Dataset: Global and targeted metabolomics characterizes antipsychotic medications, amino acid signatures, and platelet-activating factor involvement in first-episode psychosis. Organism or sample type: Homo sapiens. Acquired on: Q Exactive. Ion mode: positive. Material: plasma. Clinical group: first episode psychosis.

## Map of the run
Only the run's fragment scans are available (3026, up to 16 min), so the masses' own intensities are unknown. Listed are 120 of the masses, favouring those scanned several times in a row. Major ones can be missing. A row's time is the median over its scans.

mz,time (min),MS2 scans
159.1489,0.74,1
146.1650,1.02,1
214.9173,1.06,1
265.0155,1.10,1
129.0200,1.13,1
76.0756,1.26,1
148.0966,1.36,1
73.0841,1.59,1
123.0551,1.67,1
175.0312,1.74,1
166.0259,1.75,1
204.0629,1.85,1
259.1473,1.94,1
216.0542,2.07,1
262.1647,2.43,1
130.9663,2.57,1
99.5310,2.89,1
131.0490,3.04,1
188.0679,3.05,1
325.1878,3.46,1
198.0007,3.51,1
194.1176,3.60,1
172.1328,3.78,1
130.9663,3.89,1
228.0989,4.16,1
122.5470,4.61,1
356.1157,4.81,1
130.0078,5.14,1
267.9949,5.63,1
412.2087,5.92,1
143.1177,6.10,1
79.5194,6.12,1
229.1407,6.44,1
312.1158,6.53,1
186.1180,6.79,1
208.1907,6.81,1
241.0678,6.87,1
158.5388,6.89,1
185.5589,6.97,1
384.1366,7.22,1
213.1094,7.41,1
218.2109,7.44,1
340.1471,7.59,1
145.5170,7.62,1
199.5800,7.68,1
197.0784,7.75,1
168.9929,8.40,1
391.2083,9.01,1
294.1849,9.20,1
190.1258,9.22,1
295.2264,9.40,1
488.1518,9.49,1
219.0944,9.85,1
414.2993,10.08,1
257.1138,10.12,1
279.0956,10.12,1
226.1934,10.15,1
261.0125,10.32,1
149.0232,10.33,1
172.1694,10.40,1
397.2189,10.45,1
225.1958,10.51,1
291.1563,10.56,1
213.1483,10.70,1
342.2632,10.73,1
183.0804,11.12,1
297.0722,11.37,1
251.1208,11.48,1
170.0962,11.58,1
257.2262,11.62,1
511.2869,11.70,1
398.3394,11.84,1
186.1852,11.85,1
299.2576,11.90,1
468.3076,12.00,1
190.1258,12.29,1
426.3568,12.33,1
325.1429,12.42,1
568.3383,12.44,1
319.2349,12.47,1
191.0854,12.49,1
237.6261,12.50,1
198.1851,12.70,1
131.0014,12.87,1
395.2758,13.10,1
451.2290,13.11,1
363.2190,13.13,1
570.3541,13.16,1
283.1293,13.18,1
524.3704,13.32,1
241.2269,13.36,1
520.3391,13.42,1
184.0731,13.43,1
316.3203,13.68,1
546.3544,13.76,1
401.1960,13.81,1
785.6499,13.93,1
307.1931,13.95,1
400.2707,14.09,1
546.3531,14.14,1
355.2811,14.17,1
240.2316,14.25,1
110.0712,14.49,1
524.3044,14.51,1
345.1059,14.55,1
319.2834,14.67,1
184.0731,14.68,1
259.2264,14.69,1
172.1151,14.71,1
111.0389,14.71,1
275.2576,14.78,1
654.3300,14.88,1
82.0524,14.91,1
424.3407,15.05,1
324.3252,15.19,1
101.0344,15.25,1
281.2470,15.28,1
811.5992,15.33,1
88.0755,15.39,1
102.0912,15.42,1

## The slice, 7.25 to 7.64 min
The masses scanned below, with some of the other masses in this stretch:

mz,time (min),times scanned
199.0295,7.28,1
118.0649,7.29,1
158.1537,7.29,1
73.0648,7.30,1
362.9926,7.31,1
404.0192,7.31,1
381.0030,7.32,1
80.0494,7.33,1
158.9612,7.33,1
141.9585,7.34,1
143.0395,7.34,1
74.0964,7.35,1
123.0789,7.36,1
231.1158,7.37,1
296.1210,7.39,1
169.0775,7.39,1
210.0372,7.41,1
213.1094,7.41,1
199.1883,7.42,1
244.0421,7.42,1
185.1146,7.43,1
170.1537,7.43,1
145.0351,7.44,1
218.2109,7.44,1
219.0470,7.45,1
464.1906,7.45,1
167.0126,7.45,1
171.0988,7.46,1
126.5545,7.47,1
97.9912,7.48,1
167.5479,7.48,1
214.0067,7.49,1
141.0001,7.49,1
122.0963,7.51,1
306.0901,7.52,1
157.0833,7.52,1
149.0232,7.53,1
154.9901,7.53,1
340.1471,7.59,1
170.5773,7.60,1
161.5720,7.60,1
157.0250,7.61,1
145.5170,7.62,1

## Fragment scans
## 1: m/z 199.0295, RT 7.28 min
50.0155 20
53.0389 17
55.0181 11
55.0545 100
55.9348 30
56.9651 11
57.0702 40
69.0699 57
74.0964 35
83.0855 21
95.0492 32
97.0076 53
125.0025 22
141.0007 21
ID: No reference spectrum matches. No confident formula.

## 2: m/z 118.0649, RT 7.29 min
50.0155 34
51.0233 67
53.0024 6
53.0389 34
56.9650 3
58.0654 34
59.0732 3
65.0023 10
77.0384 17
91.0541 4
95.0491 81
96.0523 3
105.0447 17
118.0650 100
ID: The ion is C8H8N+. Estimated probability 0.99.
Assigned peaks: 50.0155 C4H2+•; 51.0233 C4H3+ (C4H5N lost); 53.0389 C4H5+ (C4H3N lost); 77.0384 C6H5+ (C2H3N lost); 91.0541 C7H7+ (HCN lost); 118.0650 precursor

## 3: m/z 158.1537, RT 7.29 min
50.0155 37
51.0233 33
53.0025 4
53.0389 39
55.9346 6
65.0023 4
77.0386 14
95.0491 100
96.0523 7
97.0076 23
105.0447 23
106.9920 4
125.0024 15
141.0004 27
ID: Ion formula probably C9H20NO+. The call may need more than this one scan. Some main peaks are unassigned, so the spectrum may be mixed.

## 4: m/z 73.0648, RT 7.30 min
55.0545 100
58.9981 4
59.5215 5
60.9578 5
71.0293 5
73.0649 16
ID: Ion C4H9O+, likely [M+H]+ of C4H8O; structure open. Estimated probability 0.95.
Chance of each structure for C4H8O [M+H]+: Tetrahydrofuran, C1CCOC1: 34%; Butanone, CCC(C)=O: 8%; 2-methylpropanal, CC(C)C=O: 6%; Cyclobutanol, OC1CCC1: 3%; something else: 49%
Assigned peaks: 55.0545 C4H7+ (H2O lost); 73.0649 precursor

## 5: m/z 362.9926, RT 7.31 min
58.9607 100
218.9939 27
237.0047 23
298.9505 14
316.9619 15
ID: Likely inorganic or metal-containing ion. Estimated probability 0.80.

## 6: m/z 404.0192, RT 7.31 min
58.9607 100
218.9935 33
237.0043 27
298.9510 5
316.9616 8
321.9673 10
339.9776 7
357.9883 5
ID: Likely inorganic or metal-containing ion. Estimated probability 0.80.

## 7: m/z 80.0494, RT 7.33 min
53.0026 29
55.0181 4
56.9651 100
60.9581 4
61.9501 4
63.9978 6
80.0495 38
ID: Ion formula probably C5H6N+. A better scan would help confirm this. Some main peaks are unassigned, so the spectrum may be mixed.

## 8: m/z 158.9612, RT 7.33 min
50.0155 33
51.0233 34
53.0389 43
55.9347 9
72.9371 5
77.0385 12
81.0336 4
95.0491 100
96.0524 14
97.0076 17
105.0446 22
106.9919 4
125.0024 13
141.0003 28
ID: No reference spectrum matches. No confident formula.

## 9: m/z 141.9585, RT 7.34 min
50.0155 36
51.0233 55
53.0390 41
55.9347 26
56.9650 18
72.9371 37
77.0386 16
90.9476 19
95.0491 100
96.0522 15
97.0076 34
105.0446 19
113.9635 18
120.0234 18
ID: Likely iron adduct ion: FeC3H4NO2+. Estimated probability 0.97.

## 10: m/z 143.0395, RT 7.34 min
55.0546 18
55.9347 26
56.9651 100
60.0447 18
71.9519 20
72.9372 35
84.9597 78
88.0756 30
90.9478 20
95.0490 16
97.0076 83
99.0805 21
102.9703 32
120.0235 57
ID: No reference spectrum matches. No confident formula.

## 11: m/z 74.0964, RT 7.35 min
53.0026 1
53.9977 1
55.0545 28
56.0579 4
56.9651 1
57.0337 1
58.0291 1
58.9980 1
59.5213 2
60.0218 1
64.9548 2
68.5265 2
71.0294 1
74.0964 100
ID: Ion formula probably C4H12N+.

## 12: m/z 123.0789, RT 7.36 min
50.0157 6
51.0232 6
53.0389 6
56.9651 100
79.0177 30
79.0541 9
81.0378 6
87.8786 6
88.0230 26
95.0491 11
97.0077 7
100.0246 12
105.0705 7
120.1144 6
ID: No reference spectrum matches. No confident formula. Fragments with one fitting formula: 95.0491 C6H7O+, 79.0541 C6H7+, 79.0177 C5H3O+, 53.0389 C4H5+, 51.0232 C4H3+.

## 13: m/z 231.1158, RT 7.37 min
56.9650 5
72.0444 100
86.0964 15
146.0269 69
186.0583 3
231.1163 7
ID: Ion C10H19N2O2S+, likely [M+H]+ of C10H18N2O2S; structure open. Estimated probability 0.94.
Chance of each structure for C10H18N2O2S [M+H]+: CN(C)C(=O)SCC(=O)N1CCCCC1 (in silico): 15%; something else: 85%
Assigned peaks: 72.0444 C3H6NO+; 86.0964 C5H12N+; 146.0269 C5H8NO2S+ (C5H11N lost); 231.1163 precursor

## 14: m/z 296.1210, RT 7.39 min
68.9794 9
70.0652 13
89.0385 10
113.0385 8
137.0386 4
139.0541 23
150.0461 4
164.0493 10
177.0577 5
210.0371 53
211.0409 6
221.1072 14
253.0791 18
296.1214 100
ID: Likely c1ccc2c(c1)N=C(N1CCNCC1)c1ccccc1S2 (C17H17N3S, [M+H]+). Estimated probability 0.72. Likely class: Benzothiazepines.
Chance of each structure for C17H17N3S [M+H]+: c1ccc2c(c1)N=C(N1CCNCC1)c1ccccc1S2: 72%; something else: 28%
Assigned peaks: 68.9794 C3HS+; 70.0652 C4H8N+; 89.0385 C7H5+; 113.0385 C9H5+; 139.0541 C11H7+; 210.0371 C13H8NS+ (C4H10N2 lost); 221.1072 C15H13N2+ (C2H5NS lost); 253.0791 C15H13N2S+ (C2H5N lost); 296.1214 precursor

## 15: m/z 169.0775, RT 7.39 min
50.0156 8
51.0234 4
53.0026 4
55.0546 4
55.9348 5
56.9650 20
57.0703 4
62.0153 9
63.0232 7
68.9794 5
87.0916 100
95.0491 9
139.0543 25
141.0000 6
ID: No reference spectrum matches. No confident formula. Fragments with one fitting formula: 63.0232 C5H3+.

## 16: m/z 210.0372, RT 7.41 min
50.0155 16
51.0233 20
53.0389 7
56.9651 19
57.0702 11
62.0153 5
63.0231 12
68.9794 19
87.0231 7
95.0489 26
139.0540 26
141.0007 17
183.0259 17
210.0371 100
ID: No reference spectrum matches. No confident formula. Neutral losses: HCN to 183.0259. Fragments with one fitting formula: 53.0389 C4H5+, 51.0233 C4H3+.

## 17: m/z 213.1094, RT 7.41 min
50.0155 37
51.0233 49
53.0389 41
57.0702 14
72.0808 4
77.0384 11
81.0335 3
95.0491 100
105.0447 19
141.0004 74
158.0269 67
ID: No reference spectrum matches. No confident formula. Fragments with one fitting formula: 105.0447 C6H5N2+, 57.0702 C4H9+.

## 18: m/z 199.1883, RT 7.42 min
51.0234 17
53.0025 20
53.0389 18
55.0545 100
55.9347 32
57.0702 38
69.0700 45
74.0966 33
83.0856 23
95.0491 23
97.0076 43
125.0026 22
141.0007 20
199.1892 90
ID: Ion C12H24NO+, likely [M+H]+ of C12H23NO; structure open. What was isolated is the M+1 isotope of that ion. Estimated probability 0.92.

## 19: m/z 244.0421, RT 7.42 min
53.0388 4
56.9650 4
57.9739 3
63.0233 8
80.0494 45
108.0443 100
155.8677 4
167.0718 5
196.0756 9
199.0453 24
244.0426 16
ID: Ion C13H10NO2S+, likely [M+H]+ of C13H9NO2S; structure open. Estimated probability 0.71.
Assigned peaks: 63.0233 C5H3+; 80.0494 C5H6N+; 108.0443 C6H6NO+; 196.0756 C13H10NO+ (OS lost); 199.0453 C12H9NS+•; 244.0426 precursor

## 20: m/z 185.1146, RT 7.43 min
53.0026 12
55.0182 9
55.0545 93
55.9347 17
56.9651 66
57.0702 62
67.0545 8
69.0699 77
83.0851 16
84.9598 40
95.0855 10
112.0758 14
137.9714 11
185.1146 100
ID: Ion formula probably C8H18NaO3+. A better scan would help confirm this. Estimated probability 0.74.
Assigned peaks: 55.0182 C3H3O+; 55.0545 C4H7+; 57.0702 C4H9+; 67.0545 C5H7+; 69.0699 C5H9+; 83.0851 C6H11+; 95.0855 C7H11+; 185.1146 precursor

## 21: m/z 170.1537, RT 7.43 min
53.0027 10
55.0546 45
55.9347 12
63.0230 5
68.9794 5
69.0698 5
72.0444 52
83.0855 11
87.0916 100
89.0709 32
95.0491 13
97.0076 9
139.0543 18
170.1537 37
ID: Ion C10H20NO+, likely [M+H]+ of C10H19NO; structure open. Some main peaks are unassigned, so the spectrum may be mixed.

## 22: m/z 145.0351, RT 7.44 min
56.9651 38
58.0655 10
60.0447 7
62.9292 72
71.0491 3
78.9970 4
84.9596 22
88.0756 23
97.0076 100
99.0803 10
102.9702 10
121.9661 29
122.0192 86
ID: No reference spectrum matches. No confident formula.

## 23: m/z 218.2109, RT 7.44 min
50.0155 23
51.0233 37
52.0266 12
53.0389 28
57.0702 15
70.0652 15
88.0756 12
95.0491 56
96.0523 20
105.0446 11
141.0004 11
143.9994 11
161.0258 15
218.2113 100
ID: Ion formula probably C12H28NO2+.

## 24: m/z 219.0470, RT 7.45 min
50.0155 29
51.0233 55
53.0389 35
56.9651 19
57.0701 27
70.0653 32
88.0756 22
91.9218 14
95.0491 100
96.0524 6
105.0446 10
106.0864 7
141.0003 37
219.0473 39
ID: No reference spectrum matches. No confident formula. Neutral losses: C6H6 to 141.0003. Fragments with one fitting formula: 95.0491 C6H7O+, 53.0389 C4H5+, 51.0233 C4H3+.

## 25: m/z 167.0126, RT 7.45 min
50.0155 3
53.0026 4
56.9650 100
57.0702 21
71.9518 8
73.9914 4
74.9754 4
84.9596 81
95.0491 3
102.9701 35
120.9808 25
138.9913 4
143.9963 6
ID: Likely inorganic or metal-containing ion. Estimated probability 0.80.

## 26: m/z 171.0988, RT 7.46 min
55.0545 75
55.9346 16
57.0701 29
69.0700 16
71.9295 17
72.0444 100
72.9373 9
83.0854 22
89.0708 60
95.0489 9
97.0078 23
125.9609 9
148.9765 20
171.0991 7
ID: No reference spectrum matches. No confident formula. Fragments with one fitting formula: 57.0701 C4H9+.

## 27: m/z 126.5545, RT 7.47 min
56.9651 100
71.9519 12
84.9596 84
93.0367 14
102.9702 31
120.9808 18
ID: Likely inorganic or metal-containing ion. Estimated probability 0.80.

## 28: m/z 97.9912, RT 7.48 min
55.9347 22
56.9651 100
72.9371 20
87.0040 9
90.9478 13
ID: Likely inorganic or metal-containing ion. Estimated probability 0.80.

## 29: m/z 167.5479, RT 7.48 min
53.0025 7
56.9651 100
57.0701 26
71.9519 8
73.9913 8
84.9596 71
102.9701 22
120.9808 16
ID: Likely inorganic or metal-containing ion. Estimated probability 0.80.

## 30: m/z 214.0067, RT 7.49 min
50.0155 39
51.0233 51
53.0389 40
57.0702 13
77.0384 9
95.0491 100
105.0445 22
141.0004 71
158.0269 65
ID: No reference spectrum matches. No confident formula.

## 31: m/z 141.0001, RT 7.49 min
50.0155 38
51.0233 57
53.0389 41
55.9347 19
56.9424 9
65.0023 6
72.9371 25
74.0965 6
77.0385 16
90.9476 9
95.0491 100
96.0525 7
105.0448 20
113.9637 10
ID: The ion is C6H5O2S+. Possibly formed in the source. Some main peaks are unassigned, so the spectrum may be mixed.

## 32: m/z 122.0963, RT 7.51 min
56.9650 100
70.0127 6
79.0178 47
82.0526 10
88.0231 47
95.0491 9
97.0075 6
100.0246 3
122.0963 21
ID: Ion formula probably C8H12N+. A better scan would help confirm this. Some main peaks are unassigned, so the spectrum may be mixed.

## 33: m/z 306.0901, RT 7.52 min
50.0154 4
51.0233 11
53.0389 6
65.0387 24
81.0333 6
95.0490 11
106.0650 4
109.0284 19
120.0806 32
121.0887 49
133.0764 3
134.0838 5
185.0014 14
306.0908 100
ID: Likely 4-[[4-(dimethylamino)phenyl]diazenyl]benzenesulfonic acid, CN(C)c1ccc(N=Nc2ccc(S(=O)(=O)O)cc2)cc1 (C14H15N3O3S, [M+H]+). Estimated probability 0.74. Likely class: Organonitrogen compounds.
Chance of each structure for C14H15N3O3S [M+H]+: 4-[[4-(dimethylamino)phenyl]diazenyl]benzenesulfonic acid, CN(C)c1ccc(N=Nc2ccc(S(=O)(=O)O)cc2)cc1: 74%; something else: 26%
Assigned peaks: 51.0233 C4H3+; 53.0389 C4H5+; 65.0387 C5H5+; 81.0333 C5H5O+; 95.0490 C6H7O+; 106.0650 C7H8N+; 109.0284 C6H5O2+; 120.0806 C8H10N+; 121.0887 C8H11N+•; 133.0764 C8H9N2+; 134.0838 C8H10N2+•; 185.0014 C6H5N2O3S+; 306.0908 precursor

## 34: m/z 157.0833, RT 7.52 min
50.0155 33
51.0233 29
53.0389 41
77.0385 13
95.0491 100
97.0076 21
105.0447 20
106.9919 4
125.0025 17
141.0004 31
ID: Ion formula probably C6H14NaO3+. The call may need more than this one scan.

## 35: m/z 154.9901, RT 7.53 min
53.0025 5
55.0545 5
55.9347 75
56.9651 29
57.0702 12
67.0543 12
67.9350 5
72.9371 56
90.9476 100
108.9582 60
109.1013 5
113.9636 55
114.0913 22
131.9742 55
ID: Likely inorganic or metal-containing ion. Estimated probability 0.80.

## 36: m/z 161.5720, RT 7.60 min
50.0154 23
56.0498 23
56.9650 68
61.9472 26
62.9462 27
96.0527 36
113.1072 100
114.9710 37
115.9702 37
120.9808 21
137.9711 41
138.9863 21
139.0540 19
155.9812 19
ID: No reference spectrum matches. No confident formula.

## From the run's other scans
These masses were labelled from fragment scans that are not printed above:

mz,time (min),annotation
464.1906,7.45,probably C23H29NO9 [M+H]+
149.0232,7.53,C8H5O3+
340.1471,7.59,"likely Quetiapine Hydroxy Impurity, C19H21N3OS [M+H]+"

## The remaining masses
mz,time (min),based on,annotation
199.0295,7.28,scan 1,unassigned
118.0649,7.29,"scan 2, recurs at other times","C8H8N+ (perhaps background, or a peak's tail)"
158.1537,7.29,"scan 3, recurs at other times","tentatively C9H20NO+ (the spectrum may be mixed) (perhaps background, or a peak's tail)"
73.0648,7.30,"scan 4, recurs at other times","probably C4H8O [M+H]+ (perhaps background, or a peak's tail)"
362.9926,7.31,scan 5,probably an inorganic or metal-containing ion
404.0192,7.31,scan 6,probably an inorganic or metal-containing ion
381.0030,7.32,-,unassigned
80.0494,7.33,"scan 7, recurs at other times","tentatively C5H6N+ (the spectrum may be mixed) (perhaps background, or a peak's tail)"
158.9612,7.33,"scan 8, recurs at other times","unassigned (perhaps background, or a peak's tail)"
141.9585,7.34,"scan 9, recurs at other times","probably an iron adduct ion (perhaps background, or a peak's tail)"
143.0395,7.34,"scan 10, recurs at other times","unassigned (perhaps background, or a peak's tail)"
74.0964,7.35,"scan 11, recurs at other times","tentatively C4H12N+ (perhaps background, or a peak's tail)"
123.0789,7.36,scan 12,unassigned
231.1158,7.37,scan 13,probably C10H18N2O2S [M+H]+
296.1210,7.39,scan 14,"likely c1ccc2c(c1)N=C(N1CCNCC1)c1ccccc1S2, C17H17N3S [M+H]+"
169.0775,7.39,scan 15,unassigned
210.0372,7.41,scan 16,unassigned
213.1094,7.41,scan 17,unassigned
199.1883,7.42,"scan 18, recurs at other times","perhaps an isotope peak of C12H24NO+ (perhaps background, or a peak's tail)"
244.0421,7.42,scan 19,probably C13H9NO2S [M+H]+
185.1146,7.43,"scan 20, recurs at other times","tentatively C8H18NaO3+ (perhaps background, or a peak's tail)"
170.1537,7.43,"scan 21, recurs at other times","probably C10H19NO [M+H]+ (the spectrum may be mixed) (perhaps background, or a peak's tail)"
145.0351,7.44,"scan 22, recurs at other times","unassigned (perhaps background, or a peak's tail)"
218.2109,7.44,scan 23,tentatively C12H28NO2+
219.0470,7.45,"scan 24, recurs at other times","unassigned (perhaps background, or a peak's tail)"
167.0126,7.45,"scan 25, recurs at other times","probably an inorganic or metal-containing ion (perhaps background, or a peak's tail)"
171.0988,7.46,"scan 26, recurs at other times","unassigned (perhaps background, or a peak's tail)"
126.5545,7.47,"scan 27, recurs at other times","probably an inorganic or metal-containing ion (perhaps background, or a peak's tail)"
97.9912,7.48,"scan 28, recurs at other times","probably an inorganic or metal-containing ion (perhaps background, or a peak's tail)"
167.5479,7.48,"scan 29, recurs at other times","probably an inorganic or metal-containing ion (perhaps background, or a peak's tail)"
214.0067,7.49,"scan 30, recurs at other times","unassigned (perhaps background, or a peak's tail)"
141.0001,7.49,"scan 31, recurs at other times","probably C6H5O2S+ (the spectrum may be mixed) (perhaps background, or a peak's tail)"
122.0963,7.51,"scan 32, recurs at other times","tentatively C8H12N+ (the spectrum may be mixed) (perhaps background, or a peak's tail)"
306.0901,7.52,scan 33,"likely 4-[[4-(dimethylamino)phenyl]diazenyl]benzenesulfonic acid, C14H15N3O3S [M+H]+"
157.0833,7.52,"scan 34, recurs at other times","tentatively C6H14NaO3+ (perhaps background, or a peak's tail)"
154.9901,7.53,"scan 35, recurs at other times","probably an inorganic or metal-containing ion (perhaps background, or a peak's tail)"
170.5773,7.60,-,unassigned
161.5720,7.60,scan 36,unassigned
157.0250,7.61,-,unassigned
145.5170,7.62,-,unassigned